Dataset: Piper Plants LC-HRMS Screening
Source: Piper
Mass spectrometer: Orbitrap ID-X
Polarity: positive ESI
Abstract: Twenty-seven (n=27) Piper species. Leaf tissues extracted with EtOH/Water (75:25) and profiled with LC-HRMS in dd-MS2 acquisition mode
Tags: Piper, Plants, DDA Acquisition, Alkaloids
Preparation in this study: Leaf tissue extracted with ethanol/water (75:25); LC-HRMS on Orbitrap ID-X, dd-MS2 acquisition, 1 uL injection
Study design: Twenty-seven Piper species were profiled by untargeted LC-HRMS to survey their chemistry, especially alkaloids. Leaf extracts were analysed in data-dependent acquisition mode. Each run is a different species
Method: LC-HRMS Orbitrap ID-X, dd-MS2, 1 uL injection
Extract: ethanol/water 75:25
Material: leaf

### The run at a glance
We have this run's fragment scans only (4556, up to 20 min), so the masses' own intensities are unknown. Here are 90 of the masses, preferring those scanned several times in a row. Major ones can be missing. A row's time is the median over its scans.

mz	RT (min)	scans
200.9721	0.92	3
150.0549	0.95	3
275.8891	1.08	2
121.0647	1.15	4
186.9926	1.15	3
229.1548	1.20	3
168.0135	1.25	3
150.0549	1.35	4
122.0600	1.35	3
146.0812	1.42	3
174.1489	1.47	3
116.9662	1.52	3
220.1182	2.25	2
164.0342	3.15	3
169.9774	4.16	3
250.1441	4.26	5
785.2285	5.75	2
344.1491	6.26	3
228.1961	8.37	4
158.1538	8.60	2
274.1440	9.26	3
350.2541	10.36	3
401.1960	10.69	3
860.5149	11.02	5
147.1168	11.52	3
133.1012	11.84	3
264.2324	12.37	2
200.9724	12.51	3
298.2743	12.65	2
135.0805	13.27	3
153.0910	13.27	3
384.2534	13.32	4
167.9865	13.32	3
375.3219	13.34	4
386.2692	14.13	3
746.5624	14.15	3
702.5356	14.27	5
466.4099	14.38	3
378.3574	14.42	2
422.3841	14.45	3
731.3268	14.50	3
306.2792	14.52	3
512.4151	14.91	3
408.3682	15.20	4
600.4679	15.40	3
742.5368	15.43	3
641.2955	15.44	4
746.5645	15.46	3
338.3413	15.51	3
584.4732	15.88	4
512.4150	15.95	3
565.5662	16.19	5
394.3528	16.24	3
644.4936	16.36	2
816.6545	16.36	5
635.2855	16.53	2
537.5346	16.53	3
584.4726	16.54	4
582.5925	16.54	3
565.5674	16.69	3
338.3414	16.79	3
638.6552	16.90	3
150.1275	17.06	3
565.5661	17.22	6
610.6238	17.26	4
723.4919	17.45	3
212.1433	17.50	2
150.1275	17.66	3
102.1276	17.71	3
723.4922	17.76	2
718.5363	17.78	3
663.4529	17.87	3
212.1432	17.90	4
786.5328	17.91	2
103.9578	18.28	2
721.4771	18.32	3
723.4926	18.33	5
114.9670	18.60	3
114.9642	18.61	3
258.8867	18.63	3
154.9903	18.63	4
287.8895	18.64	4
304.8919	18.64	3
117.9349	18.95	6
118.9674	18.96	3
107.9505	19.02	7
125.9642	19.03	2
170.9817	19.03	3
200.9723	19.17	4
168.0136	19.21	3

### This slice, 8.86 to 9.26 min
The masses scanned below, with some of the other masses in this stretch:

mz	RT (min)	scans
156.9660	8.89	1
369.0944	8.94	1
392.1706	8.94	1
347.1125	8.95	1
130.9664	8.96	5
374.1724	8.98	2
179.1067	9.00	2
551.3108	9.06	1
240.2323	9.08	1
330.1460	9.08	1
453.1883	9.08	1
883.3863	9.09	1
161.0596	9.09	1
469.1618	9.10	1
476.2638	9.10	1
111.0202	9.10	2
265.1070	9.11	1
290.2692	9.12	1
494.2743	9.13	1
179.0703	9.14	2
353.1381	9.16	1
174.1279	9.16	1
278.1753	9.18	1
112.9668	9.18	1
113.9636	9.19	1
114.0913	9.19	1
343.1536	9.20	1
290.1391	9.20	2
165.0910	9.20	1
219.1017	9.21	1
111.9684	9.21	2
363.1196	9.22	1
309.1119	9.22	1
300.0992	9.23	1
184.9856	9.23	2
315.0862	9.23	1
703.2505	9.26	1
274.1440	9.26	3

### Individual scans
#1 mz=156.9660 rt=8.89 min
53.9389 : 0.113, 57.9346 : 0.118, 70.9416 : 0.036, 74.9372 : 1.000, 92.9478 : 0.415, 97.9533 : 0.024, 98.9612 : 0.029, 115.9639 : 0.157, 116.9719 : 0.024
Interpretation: Likely inorganic or metal-containing ion. Estimated probability 0.80.

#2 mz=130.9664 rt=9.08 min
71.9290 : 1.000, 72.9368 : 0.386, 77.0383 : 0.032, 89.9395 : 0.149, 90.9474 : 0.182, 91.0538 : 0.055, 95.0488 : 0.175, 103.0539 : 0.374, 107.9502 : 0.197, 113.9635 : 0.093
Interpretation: Likely inorganic or metal-containing ion. Estimated probability 0.80.

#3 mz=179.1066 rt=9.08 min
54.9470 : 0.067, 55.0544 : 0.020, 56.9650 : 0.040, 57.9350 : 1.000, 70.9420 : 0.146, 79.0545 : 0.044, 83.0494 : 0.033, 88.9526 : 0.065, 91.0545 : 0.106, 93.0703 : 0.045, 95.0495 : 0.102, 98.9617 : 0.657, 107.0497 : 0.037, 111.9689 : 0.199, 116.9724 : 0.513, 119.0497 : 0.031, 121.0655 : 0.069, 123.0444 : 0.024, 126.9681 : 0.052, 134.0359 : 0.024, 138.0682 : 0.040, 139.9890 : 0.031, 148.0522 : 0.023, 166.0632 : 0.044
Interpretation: The ion is C11H15O2+. Some main peaks are unassigned, so the spectrum may be mixed.

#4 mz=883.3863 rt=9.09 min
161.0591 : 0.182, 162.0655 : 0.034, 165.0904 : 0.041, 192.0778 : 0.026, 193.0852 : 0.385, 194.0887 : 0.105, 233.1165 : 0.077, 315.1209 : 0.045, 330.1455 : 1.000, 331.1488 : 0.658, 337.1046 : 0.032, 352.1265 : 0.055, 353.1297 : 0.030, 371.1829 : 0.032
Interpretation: Tentative composition C48H60NaO14+. This ion alone may not settle the call. Estimated probability 0.54.
Peak assignments: 331.1488 = C26H19+; 330.1455 = C19H22O5+•; 315.1209 = C18H19O5+; 233.1165 = C14H17O3+; 193.0852 = C11H13O3+; 165.0904 = C10H13O2+; 161.0591 = C10H9O2+

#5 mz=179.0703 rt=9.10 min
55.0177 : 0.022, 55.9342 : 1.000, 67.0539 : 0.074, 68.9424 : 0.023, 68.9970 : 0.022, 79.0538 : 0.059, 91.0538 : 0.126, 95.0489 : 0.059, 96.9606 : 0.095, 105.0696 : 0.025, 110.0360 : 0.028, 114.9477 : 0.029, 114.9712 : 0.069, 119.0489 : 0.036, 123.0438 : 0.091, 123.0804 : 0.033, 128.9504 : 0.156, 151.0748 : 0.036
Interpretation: The ion is C10H11O3+. This scan alone may not settle the call. Some main peaks are unassigned, so the spectrum may be mixed.

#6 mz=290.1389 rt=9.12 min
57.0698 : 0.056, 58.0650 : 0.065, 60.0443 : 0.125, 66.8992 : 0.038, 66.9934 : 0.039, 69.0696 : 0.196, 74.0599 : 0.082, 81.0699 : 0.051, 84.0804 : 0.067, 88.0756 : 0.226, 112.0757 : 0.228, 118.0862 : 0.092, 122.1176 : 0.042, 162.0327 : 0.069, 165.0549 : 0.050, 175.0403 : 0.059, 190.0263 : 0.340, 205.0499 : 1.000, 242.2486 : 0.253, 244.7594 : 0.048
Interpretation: [M+H]+ of C16H19NO4; a weak lead is COc1cc2c(cc1C=CC(=O)N1CCCCC1)OCO2 or something close to it. Estimated probability 0.52.
Peak assignments: 205.0499 = C11H9O4+ loss of C5H11N; 190.0263 = C10H6O4+•; 165.0549 = C9H9O3+; 118.0862 = C5H12NO2+; 112.0757 = C6H10NO+; 88.0756 = C4H10NO+; 84.0804 = C5H10N+; 81.0699 = C6H9+; 74.0599 = C3H8NO+; 69.0696 = C5H9+; 60.0443 = C2H6NO+; 58.0650 = C3H8N+; 57.0698 = C4H9+
Possible structures for C16H19NO4 [M+H]+ (probability): COc1cc2c(cc1C=CC(=O)N1CCCCC1)OCO2, p=38%; COc1cc(C=CC(=O)N2CCCCC2)cc2c1OCO2, p=4%; none of these, p=58%

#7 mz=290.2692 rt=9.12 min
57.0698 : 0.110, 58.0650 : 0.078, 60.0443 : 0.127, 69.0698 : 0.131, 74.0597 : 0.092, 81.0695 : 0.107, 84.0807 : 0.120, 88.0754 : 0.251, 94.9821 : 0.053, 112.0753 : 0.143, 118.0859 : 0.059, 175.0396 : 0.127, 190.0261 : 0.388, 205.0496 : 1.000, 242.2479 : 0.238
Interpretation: The ion is C16H36NO3+. This scan alone may not settle the call. Some main peaks are unassigned, so the spectrum may be mixed.

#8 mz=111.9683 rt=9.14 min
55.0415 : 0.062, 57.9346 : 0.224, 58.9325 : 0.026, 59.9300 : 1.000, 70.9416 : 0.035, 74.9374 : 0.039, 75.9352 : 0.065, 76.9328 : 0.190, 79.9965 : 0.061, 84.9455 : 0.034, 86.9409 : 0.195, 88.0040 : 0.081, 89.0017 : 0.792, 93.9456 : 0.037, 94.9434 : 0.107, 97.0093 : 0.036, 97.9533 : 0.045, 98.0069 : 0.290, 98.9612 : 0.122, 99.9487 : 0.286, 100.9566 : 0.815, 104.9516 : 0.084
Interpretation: Likely inorganic or metal-containing ion. Estimated probability 0.80.

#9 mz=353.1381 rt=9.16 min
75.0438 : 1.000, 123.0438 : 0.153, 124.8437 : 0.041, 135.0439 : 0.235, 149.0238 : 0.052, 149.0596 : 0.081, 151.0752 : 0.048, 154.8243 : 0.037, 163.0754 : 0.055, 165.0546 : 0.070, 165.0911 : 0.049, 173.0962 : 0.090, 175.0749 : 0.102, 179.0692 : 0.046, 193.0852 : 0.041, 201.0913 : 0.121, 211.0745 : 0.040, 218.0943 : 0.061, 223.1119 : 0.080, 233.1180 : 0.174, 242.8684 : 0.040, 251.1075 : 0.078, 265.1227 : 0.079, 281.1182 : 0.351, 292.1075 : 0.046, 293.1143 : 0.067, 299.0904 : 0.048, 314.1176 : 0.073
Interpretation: Tentative composition C21H21O5+. Estimated probability 0.79.
Peak assignments: 299.0904 = C17H15O5+ loss of C4H6; 265.1227 = C18H17O2+ loss of C3H4O3; 223.1119 = C16H15O+; 211.0745 = C14H11O2+; 201.0913 = C13H13O2+; 193.0852 = C11H13O3+; 179.0692 = C10H11O3+; 175.0749 = C11H11O2+; 173.0962 = C12H13O+; 165.0911 = C10H13O2+; 165.0546 = C9H9O3+; 163.0754 = C10H11O2+; 151.0752 = C9H11O2+; 149.0596 = C9H9O2+; 149.0238 = C8H5O3+; 135.0439 = C8H7O2+; 123.0438 = C7H7O2+; 75.0438 = C3H7O2+

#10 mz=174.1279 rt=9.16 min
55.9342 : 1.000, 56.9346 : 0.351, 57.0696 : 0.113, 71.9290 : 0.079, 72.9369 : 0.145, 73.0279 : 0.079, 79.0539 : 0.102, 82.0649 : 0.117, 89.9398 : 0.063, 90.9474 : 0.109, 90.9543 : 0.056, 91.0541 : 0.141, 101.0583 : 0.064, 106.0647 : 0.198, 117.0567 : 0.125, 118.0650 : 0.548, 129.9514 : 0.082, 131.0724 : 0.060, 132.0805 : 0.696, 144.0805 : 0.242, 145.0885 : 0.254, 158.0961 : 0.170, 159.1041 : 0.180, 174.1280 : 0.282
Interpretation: Likely formula C12H15N ([M+H]+, ion C12H16N+). Estimated probability 0.79.
Peak assignments: 174.1280 = precursor; 159.1041 = C11H13N+•; 158.0961 = C11H12N+ loss of CH4; 145.0885 = C10H11N+•; 144.0805 = C10H10N+ loss of C2H6; 132.0805 = C9H10N+ loss of C3H6; 118.0650 = C8H8N+ loss of C4H8; 117.0567 = C8H7N+•; 106.0647 = C7H8N+ loss of C5H8; 91.0541 = C7H7+ loss of C5H9N; 82.0649 = C5H8N+ loss of C7H8; 79.0539 = C6H7+ loss of C6H9N; 57.0696 = C4H9+
Possible structures for C12H15N [M+H]+ (probability): 2,2,4-Trimethyl-1,2-dihydroquinoline, CC1=CC(C)(C)Nc2ccccc21, p=45%; 2,2,3-trimethyl-1H-quinoline, CC1=Cc2ccccc2NC1(C)C, p=6%; none of these, p=49%

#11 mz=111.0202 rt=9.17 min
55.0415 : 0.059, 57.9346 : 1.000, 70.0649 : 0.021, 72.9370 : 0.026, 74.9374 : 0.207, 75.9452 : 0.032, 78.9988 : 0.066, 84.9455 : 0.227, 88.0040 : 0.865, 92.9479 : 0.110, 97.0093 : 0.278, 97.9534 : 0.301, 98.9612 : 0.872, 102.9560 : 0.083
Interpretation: Likely inorganic or metal-containing ion. Estimated probability 0.80.

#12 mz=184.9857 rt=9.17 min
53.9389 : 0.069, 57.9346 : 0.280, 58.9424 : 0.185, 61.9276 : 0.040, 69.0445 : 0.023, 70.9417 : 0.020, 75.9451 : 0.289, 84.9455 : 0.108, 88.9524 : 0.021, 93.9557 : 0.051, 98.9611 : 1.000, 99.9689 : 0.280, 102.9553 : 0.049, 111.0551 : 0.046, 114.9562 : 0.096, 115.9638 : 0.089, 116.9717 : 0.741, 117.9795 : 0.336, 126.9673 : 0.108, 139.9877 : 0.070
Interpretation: Likely inorganic or metal-containing ion. Estimated probability 0.80.

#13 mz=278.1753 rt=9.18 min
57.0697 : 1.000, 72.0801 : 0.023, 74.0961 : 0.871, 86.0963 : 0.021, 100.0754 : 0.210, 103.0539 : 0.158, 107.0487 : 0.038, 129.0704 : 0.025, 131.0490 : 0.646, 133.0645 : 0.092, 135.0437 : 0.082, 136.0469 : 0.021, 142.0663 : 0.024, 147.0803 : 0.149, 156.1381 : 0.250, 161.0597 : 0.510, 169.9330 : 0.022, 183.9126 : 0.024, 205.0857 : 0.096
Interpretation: Tentatively 5-(1,3-benzodioxol-5-yl)-N-(2-methylpropyl)pentanamide, CC(C)CNC(=O)CCCCc1ccc2c(c1)OCO2 (C16H23NO3, [M+H]+). Estimated probability 0.58. Class: Benzodioxoles.
Peak assignments: 205.0857 = C12H13O3+ loss of C4H11N; 161.0597 = C10H9O2+; 156.1381 = C9H18NO+; 147.0803 = C10H11O+; 135.0437 = C8H7O2+; 133.0645 = C9H9O+; 131.0490 = C9H7O+; 103.0539 = C8H7+; 100.0754 = C5H10NO+; 74.0961 = C4H12N+; 57.0697 = C4H9+
Possible structures for C16H23NO3 [M+H]+ (probability): 5-(1,3-benzodioxol-5-yl)-N-(2-methylpropyl)pentanamide, CC(C)CNC(=O)CCCCc1ccc2c(c1)OCO2, p=58%; none of these, p=42%

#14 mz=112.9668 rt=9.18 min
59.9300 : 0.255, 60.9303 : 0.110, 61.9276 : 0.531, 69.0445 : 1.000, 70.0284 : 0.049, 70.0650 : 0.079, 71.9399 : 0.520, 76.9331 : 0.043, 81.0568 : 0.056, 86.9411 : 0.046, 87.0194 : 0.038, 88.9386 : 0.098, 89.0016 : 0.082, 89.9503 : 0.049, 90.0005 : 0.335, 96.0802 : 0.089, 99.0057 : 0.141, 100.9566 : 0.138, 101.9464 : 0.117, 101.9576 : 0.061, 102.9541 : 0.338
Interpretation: Likely inorganic or metal-containing ion. Estimated probability 0.80.

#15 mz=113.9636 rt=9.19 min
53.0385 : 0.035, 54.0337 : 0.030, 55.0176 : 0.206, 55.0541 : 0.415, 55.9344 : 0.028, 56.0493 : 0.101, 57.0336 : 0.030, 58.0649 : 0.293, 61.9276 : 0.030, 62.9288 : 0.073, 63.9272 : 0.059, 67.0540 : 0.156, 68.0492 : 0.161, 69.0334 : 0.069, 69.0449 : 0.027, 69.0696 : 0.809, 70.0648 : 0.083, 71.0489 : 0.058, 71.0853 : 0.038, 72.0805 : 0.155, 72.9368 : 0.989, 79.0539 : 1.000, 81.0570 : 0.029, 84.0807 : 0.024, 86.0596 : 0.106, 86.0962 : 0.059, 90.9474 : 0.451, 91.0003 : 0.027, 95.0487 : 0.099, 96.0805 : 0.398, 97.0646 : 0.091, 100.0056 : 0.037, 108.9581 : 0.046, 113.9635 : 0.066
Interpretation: No annotation.

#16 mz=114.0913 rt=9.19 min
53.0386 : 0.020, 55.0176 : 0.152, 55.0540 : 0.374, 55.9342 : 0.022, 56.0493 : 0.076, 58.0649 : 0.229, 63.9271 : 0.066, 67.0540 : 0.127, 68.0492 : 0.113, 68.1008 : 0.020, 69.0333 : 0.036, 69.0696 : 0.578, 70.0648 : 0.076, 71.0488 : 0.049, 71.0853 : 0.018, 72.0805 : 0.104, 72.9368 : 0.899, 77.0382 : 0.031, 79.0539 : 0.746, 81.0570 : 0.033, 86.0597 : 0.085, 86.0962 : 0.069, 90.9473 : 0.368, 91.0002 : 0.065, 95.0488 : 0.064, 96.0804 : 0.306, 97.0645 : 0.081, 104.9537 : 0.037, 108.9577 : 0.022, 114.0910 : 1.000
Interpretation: Likely formula C6H11NO ([M+H]+, ion C6H12NO+). Estimated probability 0.79.
Peak assignments: 114.0910 = precursor; 97.0645 = C6H9O+ loss of NH3; 96.0804 = C6H10N+ loss of H2O; 86.0962 = C5H12N+ loss of CO; 86.0597 = C4H8NO+ loss of C2H4; 79.0539 = C6H7+ loss of H2O + NH3; 72.0805 = C4H10N+ loss of C2H2O; 71.0488 = C4H7O+ loss of C2H5N; 70.0648 = C4H8N+ loss of C2H4O; 69.0696 = C5H9+ loss of CH3NO; 69.0333 = C4H5O+ loss of C2H7N; 68.0492 = C4H6N+ loss of C2H6O; 67.0540 = C5H7+ loss of CH5NO; 58.0649 = C3H8N+ loss of C3H4O; 56.0493 = C3H6N+ loss of C3H6O; 55.0540 = C4H7+ loss of C2H5NO; 55.0176 = C3H3O+ loss of C3H9N
Possible structures (probability): Caprolactam, OC1=NCCCCC1 as [M+H]+, p=12%; Aminocaproic acid, NCCCCCC(=O)O as [M+H-H2O]+, p=4%; Leucine, CC(C)CC(N)C(=O)O as [M+H-H2O]+, p=4%; 3-iminohexan-2-one, CCCC(=N)C(C)=O as [M+H]+, p=3%; none of these, p=77%

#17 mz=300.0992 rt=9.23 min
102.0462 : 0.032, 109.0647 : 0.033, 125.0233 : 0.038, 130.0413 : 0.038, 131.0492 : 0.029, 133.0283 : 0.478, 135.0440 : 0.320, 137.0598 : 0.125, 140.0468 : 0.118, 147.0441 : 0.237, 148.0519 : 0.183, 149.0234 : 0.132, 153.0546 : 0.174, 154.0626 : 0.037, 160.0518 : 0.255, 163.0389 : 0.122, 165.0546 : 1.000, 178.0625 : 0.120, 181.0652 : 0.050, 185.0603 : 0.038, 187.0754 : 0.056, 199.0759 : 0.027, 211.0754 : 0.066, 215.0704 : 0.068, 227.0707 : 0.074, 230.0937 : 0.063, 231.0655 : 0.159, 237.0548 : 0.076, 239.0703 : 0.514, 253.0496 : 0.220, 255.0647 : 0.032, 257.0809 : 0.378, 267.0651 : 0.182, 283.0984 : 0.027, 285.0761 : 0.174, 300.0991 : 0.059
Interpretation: Likely calcium adduct ion: CaC11H20N2O5+. Estimated probability 0.71.

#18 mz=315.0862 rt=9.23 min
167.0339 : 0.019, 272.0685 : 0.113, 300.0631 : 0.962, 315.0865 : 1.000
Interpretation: Likely formula C17H14O6 ([M+H]+, ion C17H15O6+). Estimated probability 0.79. Class: Flavonoids.
Peak assignments: 315.0865 = precursor; 300.0631 = C16H12O6+•; 272.0685 = C15H12O5+•
Possible structures for C17H14O6 [M+H]+ (probability): Velutin, COc1cc(O)c2c(=O)cc(-c3ccc(O)c(OC)c3)oc2c1, p=7%; Ermanin, COc1ccc(-c2oc3cc(O)cc(O)c3c(=O)c2OC)cc1, p=6%; 5,3',4'-Trihydroxy-7-methoxy-6-methylflavone, COc1cc2oc(-c3ccc(O)c(O)c3)cc(=O)c2c(O)c1C, p=5%; Pilloin, COc1cc(O)c2c(=O)cc(-c3ccc(OC)c(O)c3)oc2c1, p=4%; none of these, p=78%

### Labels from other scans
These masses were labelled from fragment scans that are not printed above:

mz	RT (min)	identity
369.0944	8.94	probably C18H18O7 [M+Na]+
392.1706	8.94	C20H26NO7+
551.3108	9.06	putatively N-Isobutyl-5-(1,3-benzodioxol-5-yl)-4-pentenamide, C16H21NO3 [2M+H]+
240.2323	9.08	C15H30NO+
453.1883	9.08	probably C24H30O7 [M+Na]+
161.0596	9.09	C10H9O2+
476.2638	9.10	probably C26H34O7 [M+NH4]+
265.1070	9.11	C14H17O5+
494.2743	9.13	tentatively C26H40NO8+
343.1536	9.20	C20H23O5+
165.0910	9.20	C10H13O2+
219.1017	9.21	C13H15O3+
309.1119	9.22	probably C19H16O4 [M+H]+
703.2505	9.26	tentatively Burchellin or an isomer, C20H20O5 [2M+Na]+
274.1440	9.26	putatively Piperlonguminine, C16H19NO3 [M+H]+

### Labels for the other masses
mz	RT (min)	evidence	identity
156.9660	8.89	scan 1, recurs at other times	probably an inorganic or metal-containing ion (perhaps background, or a peak's tail)
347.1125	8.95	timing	probably [M+H]+ of the molecule that gives 369.0944 (C18H18O7)
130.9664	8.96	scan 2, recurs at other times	probably an inorganic or metal-containing ion (perhaps background, or a peak's tail)
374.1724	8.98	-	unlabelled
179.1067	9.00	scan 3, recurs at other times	probably C11H15O2+ (the spectrum may be mixed) (perhaps background, or a peak's tail)
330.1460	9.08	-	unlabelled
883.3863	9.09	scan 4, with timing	probably [2M+Na]+ of the molecule that gives 453.1883 (C24H30O7)
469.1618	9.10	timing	probably [M+K]+ of the molecule that gives 453.1883 (C24H30O7)
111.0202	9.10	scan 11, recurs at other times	probably an inorganic or metal-containing ion (perhaps background, or a peak's tail)
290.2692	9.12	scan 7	probably C16H36NO3+ (the spectrum may be mixed)
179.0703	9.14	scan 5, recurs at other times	probably C10H11O3+ (the spectrum may be mixed) (perhaps background, or a peak's tail)
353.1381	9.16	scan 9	tentatively C21H21O5+
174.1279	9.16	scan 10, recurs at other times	probably C12H15N [M+H]+ (perhaps background, or a peak's tail)
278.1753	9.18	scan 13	tentatively 5-(1,3-benzodioxol-5-yl)-N-(2-methylpropyl)pentanamide, C16H23NO3 [M+H]+
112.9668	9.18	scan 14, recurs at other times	probably an inorganic or metal-containing ion (perhaps background, or a peak's tail)
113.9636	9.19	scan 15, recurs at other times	unlabelled (perhaps background, or a peak's tail)
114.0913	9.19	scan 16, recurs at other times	probably C6H11NO [M+H]+ (perhaps background, or a peak's tail)
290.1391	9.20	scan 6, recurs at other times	tentatively COc1cc2c(cc1C=CC(=O)N1CCCCC1)OCO2 or an isomer, C16H19NO4 [M+H]+ (perhaps background, or a peak's tail)
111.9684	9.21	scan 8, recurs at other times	probably an inorganic or metal-containing ion (perhaps background, or a peak's tail)
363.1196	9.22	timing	probably [M+Na]+ of the molecule that gives 703.2505 (tentatively Burchellin or an isomer)
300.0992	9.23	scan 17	probably a calcium adduct ion
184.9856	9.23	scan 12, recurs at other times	probably an inorganic or metal-containing ion (perhaps background, or a peak's tail)
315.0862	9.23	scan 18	probably C17H14O6 [M+H]+

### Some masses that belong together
- At 8.94 min, 2 masses probably come from one molecule, C18H18O7: 369.0944 [M+Na]+ and 347.1125 [M+H]+.
- At 9.08 min, 3 masses probably come from one molecule, C24H30O7: 453.1883 [M+Na]+, 469.1618 [M+K]+ and 883.3863 [2M+Na]+.
- At 9.26 min, 2 masses probably come from one molecule, tentatively Burchellin or an isomer (C20H20O5): 703.2505 [2M+Na]+ and 363.1196 [M+Na]+.